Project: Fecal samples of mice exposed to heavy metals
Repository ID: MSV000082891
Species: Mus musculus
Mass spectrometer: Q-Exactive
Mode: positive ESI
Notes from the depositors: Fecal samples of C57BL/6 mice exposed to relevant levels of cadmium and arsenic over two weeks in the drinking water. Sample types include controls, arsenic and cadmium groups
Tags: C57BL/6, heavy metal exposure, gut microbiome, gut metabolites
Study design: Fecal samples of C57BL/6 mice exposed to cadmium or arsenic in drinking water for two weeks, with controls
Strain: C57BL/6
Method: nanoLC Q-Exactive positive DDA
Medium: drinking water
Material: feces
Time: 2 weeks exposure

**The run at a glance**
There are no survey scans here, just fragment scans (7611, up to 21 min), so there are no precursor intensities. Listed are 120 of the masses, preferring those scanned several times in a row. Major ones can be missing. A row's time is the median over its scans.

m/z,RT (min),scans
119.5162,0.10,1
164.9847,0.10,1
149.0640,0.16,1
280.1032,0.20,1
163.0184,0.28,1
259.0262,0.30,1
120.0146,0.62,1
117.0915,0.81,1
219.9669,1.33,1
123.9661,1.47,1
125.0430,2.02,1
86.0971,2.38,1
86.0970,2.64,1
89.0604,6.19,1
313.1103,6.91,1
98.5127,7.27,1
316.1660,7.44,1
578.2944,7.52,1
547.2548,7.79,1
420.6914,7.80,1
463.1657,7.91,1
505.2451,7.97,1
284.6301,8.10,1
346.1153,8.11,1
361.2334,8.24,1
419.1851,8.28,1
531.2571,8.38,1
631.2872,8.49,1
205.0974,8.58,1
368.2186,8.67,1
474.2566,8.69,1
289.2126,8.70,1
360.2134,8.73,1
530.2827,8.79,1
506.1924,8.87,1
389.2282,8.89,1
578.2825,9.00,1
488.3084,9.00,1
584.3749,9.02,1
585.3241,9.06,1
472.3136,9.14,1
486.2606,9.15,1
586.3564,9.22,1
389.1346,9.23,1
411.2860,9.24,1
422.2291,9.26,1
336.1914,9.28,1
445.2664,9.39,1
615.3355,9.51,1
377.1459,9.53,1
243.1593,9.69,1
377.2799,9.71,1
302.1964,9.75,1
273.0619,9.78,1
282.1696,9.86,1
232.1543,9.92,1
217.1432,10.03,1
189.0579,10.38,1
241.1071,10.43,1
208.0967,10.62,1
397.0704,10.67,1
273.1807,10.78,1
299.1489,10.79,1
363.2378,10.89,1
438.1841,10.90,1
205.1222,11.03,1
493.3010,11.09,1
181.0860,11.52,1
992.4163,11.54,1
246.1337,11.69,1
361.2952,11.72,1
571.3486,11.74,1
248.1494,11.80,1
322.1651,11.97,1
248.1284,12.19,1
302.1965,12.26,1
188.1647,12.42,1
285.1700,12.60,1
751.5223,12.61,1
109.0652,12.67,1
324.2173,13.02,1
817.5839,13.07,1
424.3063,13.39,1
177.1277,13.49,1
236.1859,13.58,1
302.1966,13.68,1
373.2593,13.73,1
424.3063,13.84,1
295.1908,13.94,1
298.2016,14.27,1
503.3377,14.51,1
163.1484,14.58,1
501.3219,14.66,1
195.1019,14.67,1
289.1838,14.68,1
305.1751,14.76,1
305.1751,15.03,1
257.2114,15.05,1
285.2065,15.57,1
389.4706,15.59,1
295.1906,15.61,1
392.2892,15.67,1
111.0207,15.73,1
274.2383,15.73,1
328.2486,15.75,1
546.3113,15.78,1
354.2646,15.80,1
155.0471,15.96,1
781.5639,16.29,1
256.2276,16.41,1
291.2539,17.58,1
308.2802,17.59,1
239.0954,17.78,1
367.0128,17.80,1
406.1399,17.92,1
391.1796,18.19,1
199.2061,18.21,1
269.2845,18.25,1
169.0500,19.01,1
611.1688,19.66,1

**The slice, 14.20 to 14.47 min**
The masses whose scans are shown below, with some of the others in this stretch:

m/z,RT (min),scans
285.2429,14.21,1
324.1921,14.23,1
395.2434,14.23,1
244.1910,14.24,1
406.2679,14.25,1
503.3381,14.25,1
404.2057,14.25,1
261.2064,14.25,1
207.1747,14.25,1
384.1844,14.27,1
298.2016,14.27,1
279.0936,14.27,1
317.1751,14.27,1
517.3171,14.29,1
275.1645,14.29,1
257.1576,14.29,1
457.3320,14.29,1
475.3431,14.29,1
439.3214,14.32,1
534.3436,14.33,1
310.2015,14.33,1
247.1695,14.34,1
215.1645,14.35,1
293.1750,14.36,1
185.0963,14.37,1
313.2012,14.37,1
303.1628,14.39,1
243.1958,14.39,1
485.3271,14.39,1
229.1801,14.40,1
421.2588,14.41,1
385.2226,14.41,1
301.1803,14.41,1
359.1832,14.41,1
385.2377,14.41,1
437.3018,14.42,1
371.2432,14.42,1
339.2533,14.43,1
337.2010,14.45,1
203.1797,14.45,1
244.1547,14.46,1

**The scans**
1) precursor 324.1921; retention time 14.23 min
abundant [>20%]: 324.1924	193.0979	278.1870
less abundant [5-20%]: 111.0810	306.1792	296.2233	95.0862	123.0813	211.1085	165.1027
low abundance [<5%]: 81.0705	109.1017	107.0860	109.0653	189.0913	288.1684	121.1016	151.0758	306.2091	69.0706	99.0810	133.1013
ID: Likely formula C16H25N3O4 ([M+H]+, ion C16H26N3O4+). Likely class: Carboxylic acids and derivatives.
Fragment ions:
  m/z 324.1924 C16H26N3O4+ precursor
  m/z 278.1870 C15H24N3O2+ loss of CH2O2
  m/z 211.1085 C10H15N2O3+
  m/z 193.0979 C10H13N2O2+
  m/z 189.0913 C12H13O2+
  m/z 165.1027 C9H13N2O+
  m/z 151.0758 C9H11O2+
  m/z 133.1013 C10H13+
  m/z 123.0813 C8H11O+
  m/z 121.1016 C9H13+
  m/z 111.0810 C7H11O+
  m/z 109.1017 C8H13+
  m/z 109.0653 C7H9O+
  m/z 107.0860 C8H11+
  m/z 99.0810 C6H11O+
  m/z 95.0862 C7H11+
  m/z 81.0705 C6H9+
  m/z 69.0706 C5H9+

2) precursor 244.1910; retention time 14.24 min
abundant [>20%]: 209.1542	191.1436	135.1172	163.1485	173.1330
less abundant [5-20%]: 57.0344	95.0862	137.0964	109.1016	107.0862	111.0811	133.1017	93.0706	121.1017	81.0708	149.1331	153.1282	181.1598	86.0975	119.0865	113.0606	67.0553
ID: Ion formula C13H26NO3+; adduct and structure open.
Fragment ions:
  m/z 209.1542 C13H21O2+ loss of H2O + NH3
  m/z 191.1436 C13H19O+ loss of 2 H2O + NH3
  m/z 181.1598 C12H21O+ loss of CH5NO2
  m/z 173.1330 C13H17+
  m/z 163.1485 C12H19+
  m/z 153.1282 C10H17O+ loss of C3H9NO2
  m/z 149.1331 C11H17+
  m/z 135.1172 C10H15+
  m/z 133.1017 C10H13+
  m/z 121.1017 C9H13+
  m/z 119.0865 C9H11+
  m/z 113.0606 C6H9O2+
  m/z 111.0811 C7H11O+
  m/z 109.1016 C8H13+
  m/z 107.0862 C8H11+
  m/z 95.0862 C7H11+
  m/z 93.0706 C7H9+
  m/z 81.0708 C6H9+
  m/z 67.0553 C5H7+
  m/z 57.0344 C3H5O+

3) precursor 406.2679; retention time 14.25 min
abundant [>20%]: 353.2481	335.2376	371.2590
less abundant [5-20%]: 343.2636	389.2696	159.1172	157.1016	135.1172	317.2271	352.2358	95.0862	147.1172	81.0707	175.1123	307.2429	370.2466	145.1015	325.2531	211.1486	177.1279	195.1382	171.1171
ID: Fragments with one fitting formula: 171.1171 C13H15+, 159.1172 C12H15+, 157.1016 C12H13+, 147.1172 C11H15+, 145.1015 C11H13+, 135.1172 C10H15+, 95.0862 C7H11+, 81.0707 C6H9+. No formula scored well. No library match.

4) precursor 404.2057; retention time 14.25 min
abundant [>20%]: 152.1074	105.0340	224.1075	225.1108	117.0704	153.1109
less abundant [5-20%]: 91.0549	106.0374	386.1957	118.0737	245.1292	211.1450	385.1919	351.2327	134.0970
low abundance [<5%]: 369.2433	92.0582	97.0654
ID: Losses from the precursor: H2O to 386.1957. Fragments with one fitting formula: 134.0970 C9H12N+, 117.0704 C9H9+, 91.0549 C7H7+. No formula scored well. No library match.

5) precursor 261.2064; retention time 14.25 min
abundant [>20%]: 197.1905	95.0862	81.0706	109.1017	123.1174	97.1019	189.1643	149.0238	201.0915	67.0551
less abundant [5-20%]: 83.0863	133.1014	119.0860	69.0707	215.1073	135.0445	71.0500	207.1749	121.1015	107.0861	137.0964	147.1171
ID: Likely formula C14H28O4 ([M+H]+, ion C14H29O4+).
Candidates for C14H28O4 [M+H]+, with the chance of each:
  2,14-dihydroxytetradecanoic acid, O=C(O)C(O)CCCCCCCCCCCCO: 0.43
  other: 0.57
Fragment ions:
  m/z 207.1749 C14H23O+ loss of 3 H2O
  m/z 197.1905 C13H25O+ loss of CH2O2 + H2O
  m/z 189.1643 C14H21+
  m/z 147.1171 C11H15+
  m/z 137.0964 C9H13O+
  m/z 133.1014 C10H13+
  m/z 123.1174 C9H15+
  m/z 121.1015 C9H13+
  m/z 119.0860 C9H11+
  m/z 109.1017 C8H13+
  m/z 107.0861 C8H11+
  m/z 97.1019 C7H13+
  m/z 95.0862 C7H11+
  m/z 83.0863 C6H11+
  m/z 81.0706 C6H9+
  m/z 71.0500 C4H7O+
  m/z 69.0707 C5H9+
  m/z 67.0551 C5H7+

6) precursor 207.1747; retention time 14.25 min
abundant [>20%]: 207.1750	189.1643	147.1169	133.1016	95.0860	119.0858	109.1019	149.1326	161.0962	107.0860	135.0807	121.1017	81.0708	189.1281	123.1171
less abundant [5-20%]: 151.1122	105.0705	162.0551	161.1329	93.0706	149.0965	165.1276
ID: Ion formula C14H23O+; adduct and structure open.
Fragment ions:
  m/z 207.1750 C14H23O+ precursor
  m/z 189.1643 C14H21+ loss of H2O
  m/z 165.1276 C11H17O+ loss of C3H6
  m/z 161.1329 C12H17+ loss of C2H6O
  m/z 151.1122 C10H15O+ loss of C4H8
  m/z 149.1326 C11H17+ loss of C3H6O
  m/z 149.0965 C10H13O+ loss of C4H10
  m/z 147.1169 C11H15+ loss of C3H8O
  m/z 135.0807 C9H11O+ loss of C5H12
  m/z 133.1016 C10H13+ loss of C4H10O
  m/z 123.1171 C9H15+ loss of C5H8O
  m/z 121.1017 C9H13+ loss of C5H10O
  m/z 119.0858 C9H11+ loss of C5H12O
  m/z 109.1019 C8H13+ loss of C6H10O
  m/z 107.0860 C8H11+
  m/z 105.0705 C8H9+
  m/z 95.0860 C7H11+
  m/z 93.0706 C7H9+
  m/z 81.0708 C6H9+

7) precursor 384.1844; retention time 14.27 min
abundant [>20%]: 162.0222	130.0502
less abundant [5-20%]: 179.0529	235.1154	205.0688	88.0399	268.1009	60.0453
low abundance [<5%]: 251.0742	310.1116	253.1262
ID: Likely formula C19H29NO5S ([M+H]+, ion C19H30NO5S+). Likely class: Carboxylic acids and derivatives.
Fragment ions:
  m/z 310.1116 C15H20NO4S+ loss of C4H10O
  m/z 268.1009 C13H18NO3S+
  m/z 253.1262 C14H21O2S+
  m/z 251.0742 C13H15O3S+
  m/z 235.1154 C14H19OS+
  m/z 205.0688 C12H13OS+
  m/z 179.0529 C10H11OS+
  m/z 162.0222 C5H8NO3S+
  m/z 130.0502 C5H8NO3+
  m/z 88.0399 C3H6NO2+
  m/z 60.0453 C2H6NO+

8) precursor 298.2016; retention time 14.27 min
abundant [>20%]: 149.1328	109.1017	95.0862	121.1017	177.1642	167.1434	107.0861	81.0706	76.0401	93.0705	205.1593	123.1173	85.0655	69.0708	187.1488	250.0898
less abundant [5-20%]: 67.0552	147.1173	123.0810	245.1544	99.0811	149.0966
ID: Ion formula C16H28NO4+; adduct and structure open. Likely class: Carboxylic acids and derivatives.
Fragment ions:
  m/z 245.1544 C16H21O2+ loss of 2 H2O + NH3
  m/z 205.1593 C14H21O+ loss of C2H7NO3
  m/z 187.1488 C14H19+
  m/z 177.1642 C13H21+
  m/z 167.1434 C11H19O+
  m/z 149.1328 C11H17+
  m/z 149.0966 C10H13O+
  m/z 147.1173 C11H15+
  m/z 123.1173 C9H15+
  m/z 123.0810 C8H11O+
  m/z 121.1017 C9H13+
  m/z 109.1017 C8H13+
  m/z 107.0861 C8H11+
  m/z 99.0811 C6H11O+
  m/z 95.0862 C7H11+
  m/z 93.0705 C7H9+
  m/z 85.0655 C5H9O+
  m/z 81.0706 C6H9+
  m/z 76.0401 C2H6NO2+
  m/z 69.0708 C5H9+
  m/z 67.0552 C5H7+

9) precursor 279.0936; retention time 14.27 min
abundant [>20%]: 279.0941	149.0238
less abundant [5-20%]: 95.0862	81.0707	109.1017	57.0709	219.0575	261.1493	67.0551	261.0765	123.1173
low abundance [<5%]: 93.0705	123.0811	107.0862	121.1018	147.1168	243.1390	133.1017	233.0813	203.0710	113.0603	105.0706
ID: Tentative composition C18H16OP+.

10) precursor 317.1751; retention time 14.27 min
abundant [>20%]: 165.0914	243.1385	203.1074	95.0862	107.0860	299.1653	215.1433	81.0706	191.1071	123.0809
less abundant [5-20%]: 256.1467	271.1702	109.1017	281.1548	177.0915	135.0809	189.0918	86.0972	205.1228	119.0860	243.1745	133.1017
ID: Precursor ion composition C19H25O4+; no structure assigned.
Fragment ions:
  m/z 299.1653 C19H23O3+ loss of H2O
  m/z 281.1548 C19H21O2+ loss of 2 H2O
  m/z 271.1702 C18H23O2+ loss of CH2O2
  m/z 256.1467 C17H20O2+•
  m/z 243.1745 C17H23O+ loss of C2H2O3
  m/z 243.1385 C16H19O2+ loss of C3H6O2
  m/z 215.1433 C15H19O+
  m/z 205.1228 C13H17O2+
  m/z 203.1074 C13H15O2+
  m/z 191.1071 C12H15O2+
  m/z 189.0918 C12H13O2+
  m/z 177.0915 C11H13O2+
  m/z 165.0914 C10H13O2+
  m/z 135.0809 C9H11O+
  m/z 133.1017 C10H13+
  m/z 123.0809 C8H11O+
  m/z 119.0860 C9H11+
  m/z 109.1017 C8H13+
  m/z 107.0860 C8H11+
  m/z 95.0862 C7H11+
  m/z 81.0706 C6H9+

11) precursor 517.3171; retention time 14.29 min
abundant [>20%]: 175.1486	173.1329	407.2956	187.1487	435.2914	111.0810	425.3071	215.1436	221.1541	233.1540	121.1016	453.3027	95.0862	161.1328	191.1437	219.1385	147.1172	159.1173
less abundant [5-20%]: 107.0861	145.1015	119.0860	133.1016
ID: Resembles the [M+H]+ spectrum of ilexgeninA (CC1CCC2(C(=O)O)CCC3(C)C(=CCC4C5(C)CCC(O)C(C)(C(=O)O)C5CCC43C)C2C1(C)O, m/z 503.3367); the precursor differs by +O -H2. Likely C30H44O7, observed as [M+H]+. The scaffold is a hypothesis.
Fragment ions:
  m/z 453.3027 C29H41O4+ loss of CH2O2 + H2O
  m/z 435.2914 C29H39O3+
  m/z 407.2956 C28H39O2+
  m/z 233.1540 C15H21O2+
  m/z 221.1541 C14H21O2+
  m/z 219.1385 C14H19O2+
  m/z 215.1436 C15H19O+
  m/z 191.1437 C13H19O+
  m/z 187.1487 C14H19+
  m/z 175.1486 C13H19+
  m/z 173.1329 C13H17+
  m/z 161.1328 C12H17+
  m/z 159.1173 C12H15+
  m/z 147.1172 C11H15+
  m/z 145.1015 C11H13+
  m/z 133.1016 C10H13+
  m/z 121.1016 C9H13+
  m/z 119.0860 C9H11+
  m/z 107.0861 C8H11+
  m/z 95.0862 C7H11+

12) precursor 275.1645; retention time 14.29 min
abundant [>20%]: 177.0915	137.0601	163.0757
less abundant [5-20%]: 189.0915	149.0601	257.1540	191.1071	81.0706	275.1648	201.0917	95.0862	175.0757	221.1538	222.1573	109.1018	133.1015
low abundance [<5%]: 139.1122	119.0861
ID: Ion formula C17H23O3+; adduct and structure open.
Fragment ions:
  m/z 275.1648 C17H23O3+ precursor
  m/z 257.1540 C17H21O2+ loss of H2O
  m/z 221.1538 C14H21O2+ loss of C3H2O
  m/z 201.0917 C13H13O2+ loss of C4H10O
  m/z 191.1071 C12H15O2+ loss of C5H8O
  m/z 189.0915 C12H13O2+ loss of C5H10O
  m/z 177.0915 C11H13O2+ loss of C6H10O
  m/z 175.0757 C11H11O2+
  m/z 163.0757 C10H11O2+
  m/z 149.0601 C9H9O2+
  m/z 139.1122 C9H15O+
  m/z 137.0601 C8H9O2+
  m/z 133.1015 C10H13+
  m/z 119.0861 C9H11+
  m/z 109.1018 C8H13+
  m/z 95.0862 C7H11+
  m/z 81.0706 C6H9+

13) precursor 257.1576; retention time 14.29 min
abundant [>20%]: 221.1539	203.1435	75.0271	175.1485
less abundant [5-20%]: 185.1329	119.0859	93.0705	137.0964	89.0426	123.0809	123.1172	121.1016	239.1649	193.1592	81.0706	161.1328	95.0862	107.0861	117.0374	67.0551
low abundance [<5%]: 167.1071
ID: Tentative formulas, best first: C14H25O2S+, score 0.87. If C14H25O2S+: fragments: 221.1539 C14H21O2+, 203.1435 C14H19O+, 193.1592 C13H21O+, 185.1329 C14H17+, 175.1485 C13H19+, 167.1071 C10H15O2+, 161.1328 C12H17+, 137.0964 C9H13O+, 123.1172 C9H15+, 123.0809 C8H11O+, 121.1016 C9H13+, 119.0859 C9H11+, 117.0374 C5H9OS+, 107.0861 C8H11+, 95.0862 C7H11+, 93.0705 C7H9+, 89.0426 C4H9S+, 81.0706 C6H9+, 75.0271 C3H7S+, 67.0551 C5H7+. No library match.

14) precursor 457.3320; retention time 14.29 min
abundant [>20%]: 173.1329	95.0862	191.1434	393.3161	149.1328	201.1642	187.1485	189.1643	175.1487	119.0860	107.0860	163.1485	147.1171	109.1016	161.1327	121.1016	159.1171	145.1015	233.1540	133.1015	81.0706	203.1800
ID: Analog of Platanic acid (CC(=O)C1CCC2(C(=O)O)CCC3(C)C(CCC4C5(C)CCC(O)C(C)(C)C5CCC43C)C12); mass difference -2.0157, -H2. Likely C29H44O4, observed as [M+H]+. Probably two fewer hydrogens (one more ring or double bond); the site is not known. Treat the relationship as a lead only.
Fragment ions:
  m/z 393.3161 C28H41O+ loss of CH2O2 + H2O
  m/z 233.1540 C15H21O2+
  m/z 203.1800 C15H23+
  m/z 201.1642 C15H21+
  m/z 191.1434 C13H19O+
  m/z 189.1643 C14H21+
  m/z 187.1485 C14H19+
  m/z 175.1487 C13H19+
  m/z 173.1329 C13H17+
  m/z 163.1485 C12H19+
  m/z 161.1327 C12H17+
  m/z 159.1171 C12H15+
  m/z 149.1328 C11H17+
  m/z 147.1171 C11H15+
  m/z 145.1015 C11H13+
  m/z 133.1015 C10H13+
  m/z 121.1016 C9H13+
  m/z 119.0860 C9H11+
  m/z 109.1016 C8H13+
  m/z 107.0860 C8H11+
  m/z 95.0862 C7H11+
  m/z 81.0706 C6H9+

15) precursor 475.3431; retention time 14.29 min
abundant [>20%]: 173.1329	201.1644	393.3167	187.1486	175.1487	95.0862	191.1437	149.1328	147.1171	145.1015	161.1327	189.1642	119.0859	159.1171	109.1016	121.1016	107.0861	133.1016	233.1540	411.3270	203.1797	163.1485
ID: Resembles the [M+H]+ spectrum of ilexgeninA (CC1CCC2(C(=O)O)CCC3(C)C(=CCC4C5(C)CCC(O)C(C)(C(=O)O)C5CCC43C)C2C1(C)O, m/z 503.3367); the precursor differs by -CO. Likely C29H46O5, observed as [M+H]+. Treat the relationship as a lead only.
Fragment ions:
  m/z 411.3270 C28H43O2+ loss of CH2O2 + H2O
  m/z 393.3167 C28H41O+
  m/z 201.1644 C15H21+
  m/z 191.1437 C13H19O+
  m/z 189.1642 C14H21+
  m/z 187.1486 C14H19+
  m/z 175.1487 C13H19+
  m/z 173.1329 C13H17+
  m/z 163.1485 C12H19+
  m/z 161.1327 C12H17+
  m/z 159.1171 C12H15+
  m/z 149.1328 C11H17+
  m/z 147.1171 C11H15+
  m/z 145.1015 C11H13+
  m/z 133.1016 C10H13+
  m/z 121.1016 C9H13+
  m/z 119.0859 C9H11+
  m/z 109.1016 C8H13+
  m/z 107.0861 C8H11+
  m/z 95.0862 C7H11+

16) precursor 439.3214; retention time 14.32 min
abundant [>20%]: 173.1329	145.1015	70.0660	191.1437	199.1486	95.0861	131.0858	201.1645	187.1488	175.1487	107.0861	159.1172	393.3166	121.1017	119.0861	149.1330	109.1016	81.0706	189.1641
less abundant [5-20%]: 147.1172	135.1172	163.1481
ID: Appears at about the same time as scan 14, and the two masses fit one molecule, C29H44O4, as [M+H]+ there and [M+H-H2O]+ here. Going by this scan only: Losses from the precursor: CH2O2 to 393.3166. Fragments with one fitting formula: 173.1329 C13H17+, 163.1481 C12H19+, 159.1172 C12H15+, 149.1330 C11H17+, 147.1172 C11H15+, 145.1015 C11H13+, 135.1172 C10H15+, 131.0858 C10H11+, 121.1017 C9H13+, 119.0861 C9H11+, 109.1016 C8H13+, 107.0861 C8H11+, 95.0861 C7H11+, 81.0706 C6H9+, 70.0660 C4H8N+. No formula scored well. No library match.

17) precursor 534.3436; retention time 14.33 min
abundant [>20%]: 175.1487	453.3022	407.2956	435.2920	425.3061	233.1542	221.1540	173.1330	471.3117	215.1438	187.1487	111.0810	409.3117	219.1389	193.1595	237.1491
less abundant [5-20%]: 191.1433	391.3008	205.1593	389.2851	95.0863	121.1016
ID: Comes out with scan 11, and together they fit one molecule, C30H44O7, as [M+H]+ there and [M+NH4]+ here. So this ion is probably C30H48NO7+.
Fragment ions:
  m/z 471.3117 C29H43O5+ loss of CH5NO2
  m/z 453.3022 C29H41O4+
  m/z 435.2920 C29H39O3+
  m/z 425.3061 C28H41O3+
  m/z 409.3117 C28H41O2+
  m/z 407.2956 C28H39O2+
  m/z 391.3008 C28H39O+
  m/z 389.2851 C28H37O+
  m/z 237.1491 C14H21O3+
  m/z 233.1542 C15H21O2+
  m/z 221.1540 C14H21O2+
  m/z 219.1389 C14H19O2+
  m/z 215.1438 C15H19O+
  m/z 205.1593 C14H21O+
  m/z 193.1595 C13H21O+
  m/z 191.1433 C13H19O+
  m/z 187.1487 C14H19+
  m/z 175.1487 C13H19+
  m/z 173.1330 C13H17+
  m/z 121.1016 C9H13+
  m/z 111.0810 C7H11O+
  m/z 95.0863 C7H11+

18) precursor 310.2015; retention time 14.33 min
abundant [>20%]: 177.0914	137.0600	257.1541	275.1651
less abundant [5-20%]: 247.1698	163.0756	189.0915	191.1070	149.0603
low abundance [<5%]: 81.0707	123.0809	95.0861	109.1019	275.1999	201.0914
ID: Likely formula C17H24O4 ([M+NH4]+, ion C17H28NO4+).
Candidates for C17H24O4 [M+NH4]+, with the chance of each:
  Cc1cc(O)cc2c1OC(C)(CCCC(C)C(=O)O)CC2: 0.28
  Cc1cc(O)cc2c1OC(C)(CCC=C(CO)CO)CC2: 0.06
  CCC(CC1(C)CCc2cc(O)c(C)c(C)c2O1)C(=O)O: 0.05
  Cc1c(O)cc2c(c1C)OC(C)(CCCCC(=O)O)CC2: 0.03
  other: 0.58
Fragment ions:
  m/z 275.1651 C17H23O3+ loss of H2O + NH3
  m/z 257.1541 C17H21O2+ loss of 2 H2O + NH3
  m/z 247.1698 C16H23O2+ loss of CH5NO2
  m/z 191.1070 C12H15O2+
  m/z 177.0914 C11H13O2+
  m/z 163.0756 C10H11O2+
  m/z 149.0603 C9H9O2+
  m/z 137.0600 C8H9O2+
  m/z 123.0809 C8H11O+
  m/z 109.1019 C8H13+
  m/z 95.0861 C7H11+
  m/z 81.0707 C6H9+

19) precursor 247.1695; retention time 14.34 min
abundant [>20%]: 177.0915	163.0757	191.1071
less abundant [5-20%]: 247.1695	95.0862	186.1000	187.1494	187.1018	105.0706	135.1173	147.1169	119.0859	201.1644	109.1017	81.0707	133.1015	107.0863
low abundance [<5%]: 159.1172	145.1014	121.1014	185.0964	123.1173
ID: Ion formula C16H23O2+; adduct and structure open.
Fragment ions:
  m/z 247.1695 C16H23O2+ precursor
  m/z 201.1644 C15H21+ loss of CH2O2
  m/z 191.1071 C12H15O2+ loss of C4H8
  m/z 187.1494 C14H19+ loss of C2H4O2
  m/z 185.0964 C13H13O+
  m/z 177.0915 C11H13O2+ loss of C5H10
  m/z 163.0757 C10H11O2+ loss of C6H12
  m/z 159.1172 C12H15+ loss of C4H8O2
  m/z 147.1169 C11H15+
  m/z 145.1014 C11H13+
  m/z 135.1173 C10H15+
  m/z 133.1015 C10H13+
  m/z 123.1173 C9H15+
  m/z 121.1014 C9H13+
  m/z 119.0859 C9H11+
  m/z 109.1017 C8H13+
  m/z 107.0863 C8H11+
  m/z 105.0706 C8H9+
  m/z 95.0862 C7H11+
  m/z 81.0707 C6H9+

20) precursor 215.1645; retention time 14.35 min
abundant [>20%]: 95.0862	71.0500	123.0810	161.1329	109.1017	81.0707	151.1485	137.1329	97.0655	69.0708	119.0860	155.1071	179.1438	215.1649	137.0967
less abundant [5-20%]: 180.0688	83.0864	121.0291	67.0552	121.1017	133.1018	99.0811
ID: Level 3: related to the [M+H]+ ion of 10-Hydroxydecanoic acid, O=C(O)CCCCCCCCCO, with +C2H2 (+26.0157 Da). Likely C12H22O3, observed as [M+H]+. The formula is firmer than the structure.
Fragment ions:
  m/z 215.1649 C12H23O3+ precursor
  m/z 179.1438 C12H19O+ loss of 2 H2O
  m/z 161.1329 C12H17+ loss of 3 H2O
  m/z 137.1329 C10H17+ loss of C2H6O3
  m/z 137.0967 C9H13O+
  m/z 133.1018 C10H13+
  m/z 121.1017 C9H13+
  m/z 119.0860 C9H11+
  m/z 109.1017 C8H13+
  m/z 99.0811 C6H11O+
  m/z 97.0655 C6H9O+
  m/z 95.0862 C7H11+
  m/z 83.0864 C6H11+
  m/z 81.0707 C6H9+
  m/z 71.0500 C4H7O+
  m/z 69.0708 C5H9+
  m/z 67.0552 C5H7+

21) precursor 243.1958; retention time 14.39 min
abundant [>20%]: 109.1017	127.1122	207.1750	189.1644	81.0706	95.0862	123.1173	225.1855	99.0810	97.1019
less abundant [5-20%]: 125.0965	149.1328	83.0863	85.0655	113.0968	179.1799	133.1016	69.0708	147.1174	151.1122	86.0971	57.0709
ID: Losses from the precursor: H2O to 225.1855, 2 H2O to 207.1750, 3 H2O to 189.1644, CH2O2 + H2O to 179.1799. Fragments with one fitting formula: 123.1173 C9H15+, 113.0968 C7H13O+, 109.1017 C8H13+, 99.0810 C6H11O+, 97.1019 C7H13+, 95.0862 C7H11+, 85.0655 C5H9O+, 83.0863 C6H11+, 81.0706 C6H9+, 69.0708 C5H9+, 57.0709 C4H9+. No formula scored well. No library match.

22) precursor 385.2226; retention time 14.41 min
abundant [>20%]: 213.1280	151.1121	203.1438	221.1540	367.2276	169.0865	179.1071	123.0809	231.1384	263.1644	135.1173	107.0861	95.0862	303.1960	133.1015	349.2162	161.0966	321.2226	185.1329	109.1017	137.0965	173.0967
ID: Likely formula C20H32O7 ([M+H]+, ion C20H33O7+).
Fragment ions:
  m/z 303.1960 C19H27O3+
  m/z 263.1644 C16H23O3+
  m/z 221.1540 C14H21O2+
  m/z 203.1438 C14H19O+
  m/z 185.1329 C14H17+
  m/z 179.1071 C11H15O2+
  m/z 173.0967 C12H13O+
  m/z 169.0865 C9H13O3+
  m/z 161.0966 C11H13O+
  m/z 151.1121 C10H15O+
  m/z 137.0965 C9H13O+
  m/z 135.1173 C10H15+
  m/z 133.1015 C10H13+
  m/z 123.0809 C8H11O+
  m/z 109.1017 C8H13+
  m/z 107.0861 C8H11+
  m/z 95.0862 C7H11+

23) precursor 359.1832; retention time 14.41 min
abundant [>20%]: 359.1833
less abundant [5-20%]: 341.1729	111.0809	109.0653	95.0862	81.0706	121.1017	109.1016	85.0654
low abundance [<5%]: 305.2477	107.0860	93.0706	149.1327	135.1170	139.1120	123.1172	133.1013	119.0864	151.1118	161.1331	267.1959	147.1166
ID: Losses from the precursor: H2O to 341.1729. Fragments with one fitting formula: 161.1331 C12H17+, 149.1327 C11H17+, 135.1170 C10H15+, 133.1013 C10H13+, 123.1172 C9H15+, 121.1017 C9H13+, 119.0864 C9H11+, 109.1016 C8H13+, 109.0653 C7H9O+, 107.0860 C8H11+, 95.0862 C7H11+, 93.0706 C7H9+, 85.0654 C5H9O+, 81.0706 C6H9+. Tentative formulas, best first: C16H27N2O7+, score 0.11. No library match.

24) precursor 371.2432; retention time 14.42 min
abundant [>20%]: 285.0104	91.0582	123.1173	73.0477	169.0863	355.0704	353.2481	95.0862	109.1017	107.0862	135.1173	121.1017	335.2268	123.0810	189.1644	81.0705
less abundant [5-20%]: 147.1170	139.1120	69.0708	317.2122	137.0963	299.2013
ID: Tentative composition C20H35O6+.
Fragment ions:
  m/z 317.2122 C20H29O3+ loss of 3 H2O
  m/z 299.2013 C20H27O2+
  m/z 189.1644 C14H21+
  m/z 169.0863 C9H13O3+
  m/z 147.1170 C11H15+
  m/z 139.1120 C9H15O+
  m/z 137.0963 C9H13O+
  m/z 135.1173 C10H15+
  m/z 123.1173 C9H15+
  m/z 123.0810 C8H11O+
  m/z 121.1017 C9H13+
  m/z 109.1017 C8H13+
  m/z 107.0862 C8H11+
  m/z 95.0862 C7H11+
  m/z 81.0705 C6H9+
  m/z 69.0708 C5H9+

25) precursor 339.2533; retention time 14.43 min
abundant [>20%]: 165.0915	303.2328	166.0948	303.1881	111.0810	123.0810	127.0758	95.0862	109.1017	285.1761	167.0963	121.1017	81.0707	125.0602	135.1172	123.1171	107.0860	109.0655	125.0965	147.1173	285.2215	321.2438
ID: Likely formula C20H34O4 ([M+H]+, ion C20H35O4+).
Fragment ions:
  m/z 321.2438 C20H33O3+ loss of H2O
  m/z 303.2328 C20H31O2+ loss of 2 H2O
  m/z 285.2215 C20H29O+ loss of 3 H2O
  m/z 165.0915 C10H13O2+
  m/z 147.1173 C11H15+
  m/z 135.1172 C10H15+
  m/z 127.0758 C7H11O2+
  m/z 125.0965 C8H13O+
  m/z 125.0602 C7H9O2+
  m/z 123.1171 C9H15+
  m/z 123.0810 C8H11O+
  m/z 121.1017 C9H13+
  m/z 111.0810 C7H11O+
  m/z 109.1017 C8H13+
  m/z 109.0655 C7H9O+
  m/z 107.0860 C8H11+
  m/z 95.0862 C7H11+
  m/z 81.0707 C6H9+

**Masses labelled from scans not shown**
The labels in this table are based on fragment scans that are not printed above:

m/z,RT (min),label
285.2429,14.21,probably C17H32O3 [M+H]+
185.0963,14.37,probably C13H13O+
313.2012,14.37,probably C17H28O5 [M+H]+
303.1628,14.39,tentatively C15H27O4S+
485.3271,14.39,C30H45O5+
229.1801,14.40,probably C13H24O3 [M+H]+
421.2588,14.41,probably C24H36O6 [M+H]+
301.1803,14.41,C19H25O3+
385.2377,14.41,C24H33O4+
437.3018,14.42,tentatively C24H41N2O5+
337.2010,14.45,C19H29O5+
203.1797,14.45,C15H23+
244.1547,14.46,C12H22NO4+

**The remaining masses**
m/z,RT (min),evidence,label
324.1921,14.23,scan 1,probably C16H25N3O4 [M+H]+
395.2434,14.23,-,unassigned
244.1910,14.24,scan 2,C13H26NO3+
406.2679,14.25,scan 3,unassigned
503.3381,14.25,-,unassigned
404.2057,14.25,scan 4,unassigned
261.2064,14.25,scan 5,probably C14H28O4 [M+H]+
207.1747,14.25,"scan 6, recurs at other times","C14H23O+ (perhaps background, or a peak's tail)"
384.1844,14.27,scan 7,probably C19H29NO5S [M+H]+
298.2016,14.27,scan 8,C16H28NO4+
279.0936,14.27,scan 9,tentatively C18H16OP+
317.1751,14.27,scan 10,C19H25O4+
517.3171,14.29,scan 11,probably C30H44O7 [M+H]+
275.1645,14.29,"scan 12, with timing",probably [M+H-H2O]+ of the molecule that gives 310.2015 (C17H24O4)
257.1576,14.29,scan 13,unassigned
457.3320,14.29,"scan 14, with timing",probably [M+H-H2O]+ of the molecule that gives 475.3431 (C29H46O5)
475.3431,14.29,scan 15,probably C29H46O5 [M+H]+
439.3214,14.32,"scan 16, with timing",probably [M+H-2H2O]+ of the molecule that gives 475.3431 (C29H46O5)
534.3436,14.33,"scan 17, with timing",probably [M+NH4]+ of the molecule that gives 517.3171 (C30H44O7)
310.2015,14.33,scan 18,probably C17H24O4 [M+NH4]+
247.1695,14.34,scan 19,C16H23O2+
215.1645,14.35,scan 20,probably C12H22O3 [M+H]+
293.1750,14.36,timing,probably [M+H]+ of the molecule that gives 310.2015 (C17H24O4)
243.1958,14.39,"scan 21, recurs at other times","unassigned (perhaps background, or a peak's tail)"
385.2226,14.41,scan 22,probably C20H32O7 [M+H]+
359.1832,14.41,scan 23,unassigned
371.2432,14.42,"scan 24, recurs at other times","tentatively C20H35O6+ (perhaps background, or a peak's tail)"
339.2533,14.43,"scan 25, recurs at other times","probably C20H34O4 [M+H]+ (perhaps background, or a peak's tail)"

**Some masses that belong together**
- At 14.29 min, 2 masses probably come from one molecule, C30H44O7: 517.3171 [M+H]+ and 534.3436 [M+NH4]+.
- At 14.29 min, 3 masses probably come from one molecule, C29H46O5: 475.3431 [M+H]+, 457.3320 [M+H-H2O]+ and 439.3214 [M+H-2H2O]+.
- At 14.33 min, 3 masses probably come from one molecule, C17H24O4: 310.2015 [M+NH4]+, 293.1750 [M+H]+ and 275.1645 [M+H-H2O]+.